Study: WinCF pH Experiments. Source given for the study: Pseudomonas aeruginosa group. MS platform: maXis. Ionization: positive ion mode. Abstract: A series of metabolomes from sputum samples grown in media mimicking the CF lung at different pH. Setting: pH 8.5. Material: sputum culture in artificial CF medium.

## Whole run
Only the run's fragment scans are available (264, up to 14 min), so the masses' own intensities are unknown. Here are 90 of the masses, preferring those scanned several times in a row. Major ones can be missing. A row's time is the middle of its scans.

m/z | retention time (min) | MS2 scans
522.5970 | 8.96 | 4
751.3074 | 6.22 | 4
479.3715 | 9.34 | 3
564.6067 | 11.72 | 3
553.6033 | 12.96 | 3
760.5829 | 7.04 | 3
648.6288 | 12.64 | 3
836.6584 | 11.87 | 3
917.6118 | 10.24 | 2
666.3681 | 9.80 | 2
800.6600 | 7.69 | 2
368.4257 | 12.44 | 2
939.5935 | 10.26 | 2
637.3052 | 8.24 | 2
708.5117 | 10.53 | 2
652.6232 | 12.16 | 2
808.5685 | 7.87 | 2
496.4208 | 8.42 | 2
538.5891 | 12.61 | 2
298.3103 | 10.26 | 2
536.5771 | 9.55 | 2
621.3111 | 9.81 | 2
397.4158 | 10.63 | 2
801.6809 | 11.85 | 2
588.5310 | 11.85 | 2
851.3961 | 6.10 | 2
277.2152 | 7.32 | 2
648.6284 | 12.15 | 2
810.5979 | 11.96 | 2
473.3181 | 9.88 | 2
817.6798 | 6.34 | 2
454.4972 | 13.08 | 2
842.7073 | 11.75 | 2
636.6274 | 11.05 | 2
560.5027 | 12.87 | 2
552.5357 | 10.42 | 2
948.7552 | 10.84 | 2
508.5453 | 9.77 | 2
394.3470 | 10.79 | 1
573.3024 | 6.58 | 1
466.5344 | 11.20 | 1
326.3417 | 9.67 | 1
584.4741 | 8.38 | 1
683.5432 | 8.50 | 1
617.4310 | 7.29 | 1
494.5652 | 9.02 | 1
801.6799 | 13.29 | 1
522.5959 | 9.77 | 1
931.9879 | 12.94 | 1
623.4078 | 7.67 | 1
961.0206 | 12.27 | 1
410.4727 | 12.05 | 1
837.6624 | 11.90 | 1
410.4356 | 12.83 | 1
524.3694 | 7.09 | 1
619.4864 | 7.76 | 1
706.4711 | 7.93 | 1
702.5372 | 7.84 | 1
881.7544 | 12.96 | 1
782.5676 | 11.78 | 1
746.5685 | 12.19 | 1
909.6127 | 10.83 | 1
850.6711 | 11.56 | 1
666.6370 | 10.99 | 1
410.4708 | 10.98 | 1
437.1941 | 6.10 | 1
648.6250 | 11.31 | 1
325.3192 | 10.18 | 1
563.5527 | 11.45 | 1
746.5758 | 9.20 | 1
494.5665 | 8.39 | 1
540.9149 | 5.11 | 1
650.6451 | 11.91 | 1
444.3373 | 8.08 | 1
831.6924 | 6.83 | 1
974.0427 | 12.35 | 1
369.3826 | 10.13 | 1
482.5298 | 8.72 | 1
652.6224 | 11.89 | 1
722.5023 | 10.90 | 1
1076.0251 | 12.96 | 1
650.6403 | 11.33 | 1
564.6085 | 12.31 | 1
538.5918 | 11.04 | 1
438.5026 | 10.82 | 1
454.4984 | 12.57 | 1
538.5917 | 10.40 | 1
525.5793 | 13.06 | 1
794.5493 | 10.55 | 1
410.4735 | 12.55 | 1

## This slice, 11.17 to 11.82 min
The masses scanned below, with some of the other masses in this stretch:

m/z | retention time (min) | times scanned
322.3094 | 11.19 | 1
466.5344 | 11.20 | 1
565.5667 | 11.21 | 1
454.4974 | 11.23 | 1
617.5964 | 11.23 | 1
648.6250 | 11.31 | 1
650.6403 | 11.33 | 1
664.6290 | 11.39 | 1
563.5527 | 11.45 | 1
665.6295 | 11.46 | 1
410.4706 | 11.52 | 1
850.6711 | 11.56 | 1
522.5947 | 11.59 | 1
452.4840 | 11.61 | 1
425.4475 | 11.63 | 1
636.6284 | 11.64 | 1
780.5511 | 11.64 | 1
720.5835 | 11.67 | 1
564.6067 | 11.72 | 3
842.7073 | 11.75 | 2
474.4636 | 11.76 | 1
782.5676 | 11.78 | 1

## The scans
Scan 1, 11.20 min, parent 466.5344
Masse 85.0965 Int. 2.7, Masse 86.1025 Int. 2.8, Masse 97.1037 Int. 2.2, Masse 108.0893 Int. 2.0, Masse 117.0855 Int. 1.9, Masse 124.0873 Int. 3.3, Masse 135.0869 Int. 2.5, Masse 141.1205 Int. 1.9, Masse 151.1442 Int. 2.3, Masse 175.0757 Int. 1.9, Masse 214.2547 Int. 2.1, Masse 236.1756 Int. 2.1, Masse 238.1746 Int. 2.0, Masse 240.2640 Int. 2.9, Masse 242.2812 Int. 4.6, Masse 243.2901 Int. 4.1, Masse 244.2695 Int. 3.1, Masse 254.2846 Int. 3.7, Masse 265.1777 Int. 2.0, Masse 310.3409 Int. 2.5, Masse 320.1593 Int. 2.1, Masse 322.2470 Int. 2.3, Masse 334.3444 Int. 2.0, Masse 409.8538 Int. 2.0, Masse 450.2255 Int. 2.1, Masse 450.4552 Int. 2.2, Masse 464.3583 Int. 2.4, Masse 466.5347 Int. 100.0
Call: Best ion formula, uncertain: C32H68N+.

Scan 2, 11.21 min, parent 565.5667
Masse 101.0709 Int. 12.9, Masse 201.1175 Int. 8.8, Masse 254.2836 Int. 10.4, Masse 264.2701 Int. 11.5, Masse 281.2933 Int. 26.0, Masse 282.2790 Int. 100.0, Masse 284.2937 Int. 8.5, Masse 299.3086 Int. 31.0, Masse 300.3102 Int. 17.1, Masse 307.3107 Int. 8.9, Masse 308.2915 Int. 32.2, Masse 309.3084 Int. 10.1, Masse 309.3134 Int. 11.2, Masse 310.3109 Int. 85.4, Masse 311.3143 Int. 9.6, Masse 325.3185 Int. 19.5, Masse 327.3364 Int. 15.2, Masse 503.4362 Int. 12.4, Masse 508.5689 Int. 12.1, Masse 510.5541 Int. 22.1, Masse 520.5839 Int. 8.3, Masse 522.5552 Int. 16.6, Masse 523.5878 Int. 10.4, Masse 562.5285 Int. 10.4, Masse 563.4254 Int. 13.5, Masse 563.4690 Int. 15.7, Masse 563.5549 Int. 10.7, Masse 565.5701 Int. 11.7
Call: Best ion formula, uncertain: C36H73N2O2+. (p = 0.59).
Assigned peaks:
565.5701 = C36H73N2O2+ (precursor)
327.3364 = C20H43N2O+
310.3109 = C20H40NO+
309.3134 = C21H41O+
307.3107 = C20H39N2+
284.2937 = C18H38NO+
282.2790 = C18H36NO+
281.2933 = C18H37N2+
264.2701 = C18H34N+
254.2836 = C17H36N+
101.0709 = C4H9N2O+
Structure candidates for C36H72N2O2 [M+H]+, most likely first:
0.29 N-[2-(hexadecanoylamino)ethyl]octadecanamide, CCCCCCCCCCCCCCCCCC(=O)NCCNC(=O)CCCCCCCCCCCCCCC
0.07 N-[4-(hexadecanoylamino)butyl]hexadecanamide, CCCCCCCCCCCCCCCC(=O)NCCCCNC(=O)CCCCCCCCCCCCCCC
0.64 other

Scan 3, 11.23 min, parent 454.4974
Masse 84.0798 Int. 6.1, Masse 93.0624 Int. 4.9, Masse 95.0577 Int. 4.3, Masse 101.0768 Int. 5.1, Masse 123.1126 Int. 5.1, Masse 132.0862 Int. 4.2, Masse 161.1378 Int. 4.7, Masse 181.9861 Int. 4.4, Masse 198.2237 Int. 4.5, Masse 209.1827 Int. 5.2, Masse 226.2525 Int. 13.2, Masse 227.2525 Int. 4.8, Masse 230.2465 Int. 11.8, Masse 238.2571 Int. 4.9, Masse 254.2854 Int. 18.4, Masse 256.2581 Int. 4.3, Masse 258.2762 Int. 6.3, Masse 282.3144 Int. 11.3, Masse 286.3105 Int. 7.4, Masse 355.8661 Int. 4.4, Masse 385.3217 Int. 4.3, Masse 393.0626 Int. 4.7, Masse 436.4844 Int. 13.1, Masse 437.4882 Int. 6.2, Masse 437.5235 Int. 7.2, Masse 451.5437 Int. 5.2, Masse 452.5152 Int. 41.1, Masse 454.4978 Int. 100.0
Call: Best ion formula, uncertain: C30H64NO+.

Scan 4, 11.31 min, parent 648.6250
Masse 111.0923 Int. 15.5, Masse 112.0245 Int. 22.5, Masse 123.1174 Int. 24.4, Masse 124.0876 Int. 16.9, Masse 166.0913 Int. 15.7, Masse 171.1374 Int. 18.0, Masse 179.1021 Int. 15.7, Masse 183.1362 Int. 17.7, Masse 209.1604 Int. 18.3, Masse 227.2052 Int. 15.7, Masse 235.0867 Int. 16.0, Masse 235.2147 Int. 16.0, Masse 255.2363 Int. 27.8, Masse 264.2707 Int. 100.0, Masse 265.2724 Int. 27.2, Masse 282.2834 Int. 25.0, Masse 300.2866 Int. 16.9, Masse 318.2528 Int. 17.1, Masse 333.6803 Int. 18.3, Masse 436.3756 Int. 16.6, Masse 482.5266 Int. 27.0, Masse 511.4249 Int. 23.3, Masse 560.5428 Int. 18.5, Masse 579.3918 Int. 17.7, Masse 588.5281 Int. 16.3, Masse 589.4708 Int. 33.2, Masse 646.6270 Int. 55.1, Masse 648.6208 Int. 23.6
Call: Ion formula C42H82NO3+; adduct and structure open. This scan alone may not settle the call. Much of the strong signal is not assigned to this ion.

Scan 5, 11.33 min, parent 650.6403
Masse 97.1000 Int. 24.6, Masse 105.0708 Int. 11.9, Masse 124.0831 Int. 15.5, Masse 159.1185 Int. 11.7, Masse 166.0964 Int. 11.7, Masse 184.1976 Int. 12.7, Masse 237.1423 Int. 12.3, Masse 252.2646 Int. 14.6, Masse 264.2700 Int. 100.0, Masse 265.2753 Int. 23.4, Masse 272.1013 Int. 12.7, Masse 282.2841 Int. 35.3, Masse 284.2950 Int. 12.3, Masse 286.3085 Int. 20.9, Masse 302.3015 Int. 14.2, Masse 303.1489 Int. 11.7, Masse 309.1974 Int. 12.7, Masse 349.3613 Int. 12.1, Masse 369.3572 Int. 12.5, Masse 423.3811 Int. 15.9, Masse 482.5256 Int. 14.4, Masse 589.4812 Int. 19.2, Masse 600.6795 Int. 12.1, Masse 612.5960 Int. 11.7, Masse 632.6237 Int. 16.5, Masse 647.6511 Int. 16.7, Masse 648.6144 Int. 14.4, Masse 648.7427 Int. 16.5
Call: Ion formula C42H84NO3+; adduct and structure open. This scan alone may not settle the call. Much of the strong signal is not assigned to this ion.

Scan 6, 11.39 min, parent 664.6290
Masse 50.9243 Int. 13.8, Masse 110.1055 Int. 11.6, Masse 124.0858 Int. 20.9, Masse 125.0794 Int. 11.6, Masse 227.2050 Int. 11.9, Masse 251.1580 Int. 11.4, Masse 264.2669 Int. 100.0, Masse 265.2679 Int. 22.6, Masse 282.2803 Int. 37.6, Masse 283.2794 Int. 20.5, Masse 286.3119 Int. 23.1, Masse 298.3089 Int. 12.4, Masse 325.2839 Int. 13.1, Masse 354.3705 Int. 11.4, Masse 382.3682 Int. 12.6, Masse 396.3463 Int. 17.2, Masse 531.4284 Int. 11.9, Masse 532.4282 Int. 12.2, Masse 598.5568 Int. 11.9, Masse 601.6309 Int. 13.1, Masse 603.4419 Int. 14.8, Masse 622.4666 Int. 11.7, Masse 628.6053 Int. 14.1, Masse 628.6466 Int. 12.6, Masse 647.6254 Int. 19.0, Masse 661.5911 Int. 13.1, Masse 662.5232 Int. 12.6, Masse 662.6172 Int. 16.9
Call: Ion formula C42H82NO4+; adduct and structure open. This scan alone may not settle the call.

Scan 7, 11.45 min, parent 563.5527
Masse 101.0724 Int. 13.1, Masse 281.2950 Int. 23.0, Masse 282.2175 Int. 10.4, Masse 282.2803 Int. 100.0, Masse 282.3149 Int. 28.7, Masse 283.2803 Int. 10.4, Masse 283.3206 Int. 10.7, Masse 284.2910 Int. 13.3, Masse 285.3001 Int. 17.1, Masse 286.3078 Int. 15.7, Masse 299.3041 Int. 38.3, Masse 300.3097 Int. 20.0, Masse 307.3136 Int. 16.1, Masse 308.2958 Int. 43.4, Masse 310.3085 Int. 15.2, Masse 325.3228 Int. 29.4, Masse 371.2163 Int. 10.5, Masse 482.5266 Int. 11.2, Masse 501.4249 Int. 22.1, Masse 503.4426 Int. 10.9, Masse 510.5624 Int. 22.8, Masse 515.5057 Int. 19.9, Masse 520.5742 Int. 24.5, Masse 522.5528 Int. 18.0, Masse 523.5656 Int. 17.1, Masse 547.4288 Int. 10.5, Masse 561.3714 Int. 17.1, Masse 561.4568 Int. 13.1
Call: Best ion formula, uncertain: C36H71N2O2+. This scan alone may not settle the call.

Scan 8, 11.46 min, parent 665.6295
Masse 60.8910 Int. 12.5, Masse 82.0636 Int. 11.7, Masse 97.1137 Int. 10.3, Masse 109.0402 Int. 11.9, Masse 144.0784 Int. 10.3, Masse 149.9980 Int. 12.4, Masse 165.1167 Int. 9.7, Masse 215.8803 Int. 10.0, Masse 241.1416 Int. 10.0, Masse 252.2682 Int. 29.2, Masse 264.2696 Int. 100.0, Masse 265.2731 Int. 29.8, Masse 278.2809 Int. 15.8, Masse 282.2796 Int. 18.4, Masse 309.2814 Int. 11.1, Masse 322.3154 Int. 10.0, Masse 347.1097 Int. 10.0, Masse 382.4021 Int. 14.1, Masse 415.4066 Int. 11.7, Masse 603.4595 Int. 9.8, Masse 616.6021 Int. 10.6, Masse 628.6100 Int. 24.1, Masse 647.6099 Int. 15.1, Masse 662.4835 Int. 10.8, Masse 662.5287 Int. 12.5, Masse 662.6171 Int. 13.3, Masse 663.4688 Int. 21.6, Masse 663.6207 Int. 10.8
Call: Best ion formula, uncertain: C42H82NO4+. What was isolated is the M+1 isotope of that ion.

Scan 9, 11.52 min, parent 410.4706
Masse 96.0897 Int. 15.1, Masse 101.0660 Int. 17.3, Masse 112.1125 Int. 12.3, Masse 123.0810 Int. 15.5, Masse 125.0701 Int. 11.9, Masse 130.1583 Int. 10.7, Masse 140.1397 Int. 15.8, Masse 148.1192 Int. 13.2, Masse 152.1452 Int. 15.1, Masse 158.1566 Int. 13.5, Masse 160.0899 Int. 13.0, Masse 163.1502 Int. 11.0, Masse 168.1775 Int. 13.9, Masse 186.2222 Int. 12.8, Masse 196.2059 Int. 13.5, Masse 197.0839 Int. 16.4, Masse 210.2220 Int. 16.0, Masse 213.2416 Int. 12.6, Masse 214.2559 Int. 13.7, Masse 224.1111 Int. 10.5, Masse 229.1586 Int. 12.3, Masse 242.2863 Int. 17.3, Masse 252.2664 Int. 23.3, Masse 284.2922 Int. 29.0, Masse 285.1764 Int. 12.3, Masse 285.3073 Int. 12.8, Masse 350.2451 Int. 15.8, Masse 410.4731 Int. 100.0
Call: Best ion formula, uncertain: C28H60N+. This scan alone may not settle the call. Much of the strong signal is not assigned to this ion.

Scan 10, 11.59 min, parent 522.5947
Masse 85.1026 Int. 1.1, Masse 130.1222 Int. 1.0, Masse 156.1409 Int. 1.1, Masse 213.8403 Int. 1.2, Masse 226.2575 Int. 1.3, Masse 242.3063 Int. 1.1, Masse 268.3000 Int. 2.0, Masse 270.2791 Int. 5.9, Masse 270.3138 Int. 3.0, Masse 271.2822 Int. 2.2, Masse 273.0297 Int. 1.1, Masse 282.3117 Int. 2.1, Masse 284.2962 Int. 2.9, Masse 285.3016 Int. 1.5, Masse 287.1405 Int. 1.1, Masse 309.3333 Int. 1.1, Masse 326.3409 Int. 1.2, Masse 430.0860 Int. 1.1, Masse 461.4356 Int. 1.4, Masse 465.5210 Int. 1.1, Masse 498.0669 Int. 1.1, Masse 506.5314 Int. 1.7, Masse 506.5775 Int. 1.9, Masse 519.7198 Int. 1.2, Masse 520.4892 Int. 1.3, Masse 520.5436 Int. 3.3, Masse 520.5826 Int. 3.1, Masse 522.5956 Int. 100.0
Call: Best ion formula, uncertain: C36H76N+. This scan alone may not settle the call.

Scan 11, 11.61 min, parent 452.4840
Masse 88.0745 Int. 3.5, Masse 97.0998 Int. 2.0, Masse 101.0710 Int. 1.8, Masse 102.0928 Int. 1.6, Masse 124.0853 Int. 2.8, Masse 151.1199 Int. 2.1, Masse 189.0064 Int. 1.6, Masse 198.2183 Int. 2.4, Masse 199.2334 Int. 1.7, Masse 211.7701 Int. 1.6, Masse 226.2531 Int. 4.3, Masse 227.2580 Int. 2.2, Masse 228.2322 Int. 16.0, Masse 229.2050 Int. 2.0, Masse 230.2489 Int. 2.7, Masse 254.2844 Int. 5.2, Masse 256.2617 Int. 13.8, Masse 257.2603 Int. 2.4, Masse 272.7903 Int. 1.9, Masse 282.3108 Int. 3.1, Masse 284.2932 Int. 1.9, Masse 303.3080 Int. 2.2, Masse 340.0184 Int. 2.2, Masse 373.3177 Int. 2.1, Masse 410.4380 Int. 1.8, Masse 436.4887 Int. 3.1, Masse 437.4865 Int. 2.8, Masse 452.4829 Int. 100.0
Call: Best ion formula, uncertain: C30H62NO+. This scan alone may not settle the call.

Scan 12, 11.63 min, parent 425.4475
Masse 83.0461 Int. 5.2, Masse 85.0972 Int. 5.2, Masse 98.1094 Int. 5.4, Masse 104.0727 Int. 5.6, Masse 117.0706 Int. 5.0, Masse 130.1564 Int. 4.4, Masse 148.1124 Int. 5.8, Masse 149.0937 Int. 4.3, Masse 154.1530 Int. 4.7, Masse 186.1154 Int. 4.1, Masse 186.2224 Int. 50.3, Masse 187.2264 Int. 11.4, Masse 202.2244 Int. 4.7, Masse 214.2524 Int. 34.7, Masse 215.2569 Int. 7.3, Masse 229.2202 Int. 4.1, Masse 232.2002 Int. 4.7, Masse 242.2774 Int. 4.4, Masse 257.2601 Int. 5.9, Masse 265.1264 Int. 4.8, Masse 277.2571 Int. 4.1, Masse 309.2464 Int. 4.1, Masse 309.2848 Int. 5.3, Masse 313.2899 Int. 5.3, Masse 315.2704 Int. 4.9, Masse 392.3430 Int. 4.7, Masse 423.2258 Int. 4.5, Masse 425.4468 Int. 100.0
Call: Best ion formula, uncertain: C27H57N2O+. (p = 0.57).
Assigned peaks:
425.4468 = C27H57N2O+ (precursor)
257.2601 = C15H33N2O+
214.2524 = C14H32N+
186.2224 = C12H28N+

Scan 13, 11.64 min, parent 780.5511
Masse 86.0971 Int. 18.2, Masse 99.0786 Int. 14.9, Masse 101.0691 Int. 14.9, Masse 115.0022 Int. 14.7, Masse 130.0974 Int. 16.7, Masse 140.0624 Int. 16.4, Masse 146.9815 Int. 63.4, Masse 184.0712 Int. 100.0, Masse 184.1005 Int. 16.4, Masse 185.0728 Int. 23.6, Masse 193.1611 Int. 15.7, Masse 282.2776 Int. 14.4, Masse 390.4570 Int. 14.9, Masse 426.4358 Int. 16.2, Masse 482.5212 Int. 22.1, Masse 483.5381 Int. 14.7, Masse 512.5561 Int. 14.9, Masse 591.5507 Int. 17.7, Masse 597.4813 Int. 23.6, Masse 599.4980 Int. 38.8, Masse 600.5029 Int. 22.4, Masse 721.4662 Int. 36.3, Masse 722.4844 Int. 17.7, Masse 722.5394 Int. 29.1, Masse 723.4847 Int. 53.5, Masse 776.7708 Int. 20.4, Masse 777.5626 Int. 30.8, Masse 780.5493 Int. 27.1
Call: Best ion formula, uncertain: C44H79NO8P+.

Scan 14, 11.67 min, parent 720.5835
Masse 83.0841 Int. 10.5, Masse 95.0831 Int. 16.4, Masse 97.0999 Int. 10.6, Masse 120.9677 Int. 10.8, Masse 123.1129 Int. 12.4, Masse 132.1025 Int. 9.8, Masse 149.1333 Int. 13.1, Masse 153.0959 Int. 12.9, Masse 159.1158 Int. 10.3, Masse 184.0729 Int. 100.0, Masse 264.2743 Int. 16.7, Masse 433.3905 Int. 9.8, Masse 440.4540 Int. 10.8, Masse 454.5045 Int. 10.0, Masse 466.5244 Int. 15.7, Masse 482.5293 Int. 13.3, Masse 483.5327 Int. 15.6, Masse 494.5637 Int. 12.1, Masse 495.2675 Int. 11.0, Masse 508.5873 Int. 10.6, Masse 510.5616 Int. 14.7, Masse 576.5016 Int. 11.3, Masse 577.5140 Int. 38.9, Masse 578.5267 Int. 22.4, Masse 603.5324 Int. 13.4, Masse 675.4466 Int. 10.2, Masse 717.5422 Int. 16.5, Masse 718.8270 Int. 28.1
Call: By mass alone: 149.1333 C11H17+, 132.1025 C6H14NO2+. Formula: undetermined. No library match.

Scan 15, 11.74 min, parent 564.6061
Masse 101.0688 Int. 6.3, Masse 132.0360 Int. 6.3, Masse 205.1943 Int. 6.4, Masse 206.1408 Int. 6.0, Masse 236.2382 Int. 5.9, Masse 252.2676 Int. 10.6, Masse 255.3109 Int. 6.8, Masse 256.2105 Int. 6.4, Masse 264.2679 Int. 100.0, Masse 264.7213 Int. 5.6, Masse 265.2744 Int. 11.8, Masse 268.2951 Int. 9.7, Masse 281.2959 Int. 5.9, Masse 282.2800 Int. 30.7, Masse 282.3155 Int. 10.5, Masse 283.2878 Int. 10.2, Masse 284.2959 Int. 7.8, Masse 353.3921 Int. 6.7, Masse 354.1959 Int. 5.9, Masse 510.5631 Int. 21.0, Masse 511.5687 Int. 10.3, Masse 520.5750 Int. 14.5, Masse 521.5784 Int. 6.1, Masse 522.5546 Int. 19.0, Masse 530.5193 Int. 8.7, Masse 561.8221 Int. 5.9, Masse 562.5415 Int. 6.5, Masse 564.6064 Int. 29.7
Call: Best ion formula, uncertain: C38H78NO+. (p = 0.54).
Assigned peaks:
564.6064 = C38H78NO+ (precursor)
510.5631 = C34H72NO+
284.2959 = C18H38NO+
282.3155 = C19H40N+
282.2800 = C18H36NO+
264.2679 = C18H34N+
252.2676 = C17H34N+
236.2382 = C16H30N+
205.1943 = C15H25+

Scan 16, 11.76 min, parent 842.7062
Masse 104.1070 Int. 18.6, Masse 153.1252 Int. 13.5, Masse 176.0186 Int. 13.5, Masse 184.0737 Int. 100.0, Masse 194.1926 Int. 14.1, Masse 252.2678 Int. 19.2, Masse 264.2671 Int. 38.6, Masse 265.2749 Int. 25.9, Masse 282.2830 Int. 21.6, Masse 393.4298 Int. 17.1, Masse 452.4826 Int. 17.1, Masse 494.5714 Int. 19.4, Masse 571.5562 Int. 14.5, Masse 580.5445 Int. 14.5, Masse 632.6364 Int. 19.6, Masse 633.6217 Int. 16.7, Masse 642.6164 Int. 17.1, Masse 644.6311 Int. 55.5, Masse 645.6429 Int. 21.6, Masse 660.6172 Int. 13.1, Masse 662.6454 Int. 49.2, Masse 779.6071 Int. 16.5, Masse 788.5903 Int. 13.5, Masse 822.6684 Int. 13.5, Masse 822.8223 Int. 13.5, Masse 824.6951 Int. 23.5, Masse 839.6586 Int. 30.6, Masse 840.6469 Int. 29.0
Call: Precursor loses H2O to 824.6951, C6H12O6 to 662.6454. By mass alone: 104.1070 C5H14NO+. Formula: undetermined. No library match.

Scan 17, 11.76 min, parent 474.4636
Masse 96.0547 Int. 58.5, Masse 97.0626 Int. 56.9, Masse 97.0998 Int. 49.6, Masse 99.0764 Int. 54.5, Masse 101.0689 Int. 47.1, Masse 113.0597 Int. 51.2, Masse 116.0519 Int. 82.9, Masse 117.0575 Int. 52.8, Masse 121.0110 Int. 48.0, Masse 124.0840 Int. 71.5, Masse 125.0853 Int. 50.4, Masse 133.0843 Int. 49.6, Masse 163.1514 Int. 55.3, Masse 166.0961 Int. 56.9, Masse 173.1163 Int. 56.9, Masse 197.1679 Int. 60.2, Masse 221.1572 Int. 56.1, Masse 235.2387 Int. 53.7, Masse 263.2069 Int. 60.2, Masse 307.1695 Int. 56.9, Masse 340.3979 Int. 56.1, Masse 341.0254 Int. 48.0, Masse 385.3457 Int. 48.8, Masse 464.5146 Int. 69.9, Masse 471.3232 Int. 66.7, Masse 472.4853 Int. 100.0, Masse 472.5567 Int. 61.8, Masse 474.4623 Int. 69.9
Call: Best ion formula, uncertain: C30H61NNaO+. This ion alone may not settle the call. Much of the strong signal is not assigned to this ion.

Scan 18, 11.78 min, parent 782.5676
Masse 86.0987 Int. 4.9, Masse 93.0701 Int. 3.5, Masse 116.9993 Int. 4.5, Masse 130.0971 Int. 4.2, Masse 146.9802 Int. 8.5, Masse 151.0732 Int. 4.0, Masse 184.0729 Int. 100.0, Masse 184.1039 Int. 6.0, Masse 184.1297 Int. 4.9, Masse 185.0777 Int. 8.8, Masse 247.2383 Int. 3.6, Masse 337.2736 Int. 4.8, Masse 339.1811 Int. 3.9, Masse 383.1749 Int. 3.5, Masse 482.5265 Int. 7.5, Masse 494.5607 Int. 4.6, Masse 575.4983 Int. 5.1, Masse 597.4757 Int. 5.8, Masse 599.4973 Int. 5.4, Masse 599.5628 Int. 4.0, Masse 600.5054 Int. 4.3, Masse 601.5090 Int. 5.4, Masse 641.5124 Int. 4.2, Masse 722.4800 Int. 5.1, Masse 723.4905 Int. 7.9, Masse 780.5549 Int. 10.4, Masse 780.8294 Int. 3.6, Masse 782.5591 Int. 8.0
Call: C44H81NO8P+; most likely C44H80NO8P as [M+H]+. No structure assigned. (p = 0.85). Likely class: Glycerophospholipids.
Assigned peaks:
723.4905 = C41H72O8P+
482.5265 = C32H68NO+
337.2736 = C21H37O3+

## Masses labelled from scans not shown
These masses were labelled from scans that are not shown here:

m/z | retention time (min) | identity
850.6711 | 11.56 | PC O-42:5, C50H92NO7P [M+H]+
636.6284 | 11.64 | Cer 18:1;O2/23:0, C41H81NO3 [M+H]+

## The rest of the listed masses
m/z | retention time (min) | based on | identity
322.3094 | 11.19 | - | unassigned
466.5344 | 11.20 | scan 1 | tentatively C32H68N+
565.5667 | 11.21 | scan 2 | tentatively C36H73N2O2+
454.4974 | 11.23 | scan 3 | tentatively C30H64NO+
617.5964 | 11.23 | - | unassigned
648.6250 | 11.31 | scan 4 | probably C42H82NO3+ (the spectrum may be mixed)
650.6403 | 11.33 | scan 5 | probably C42H84NO3+ (the spectrum may be mixed)
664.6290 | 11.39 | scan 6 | probably C42H82NO4+
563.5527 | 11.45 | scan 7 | tentatively C36H71N2O2+
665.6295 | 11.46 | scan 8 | perhaps an isotope peak of C42H82NO4+
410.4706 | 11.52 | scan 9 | tentatively C28H60N+ (the spectrum may be mixed)
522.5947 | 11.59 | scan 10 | tentatively C36H76N+
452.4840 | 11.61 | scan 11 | tentatively C30H62NO+
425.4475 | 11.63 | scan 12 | tentatively C27H57N2O+
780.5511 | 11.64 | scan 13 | tentatively C44H79NO8P+
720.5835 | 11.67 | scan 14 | unassigned
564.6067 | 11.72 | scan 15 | tentatively C38H78NO+
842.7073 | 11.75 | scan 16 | unassigned
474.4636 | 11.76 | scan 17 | tentatively C30H61NNaO+ (the spectrum may be mixed)
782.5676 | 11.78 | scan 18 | probably C44H80NO8P [M+H]+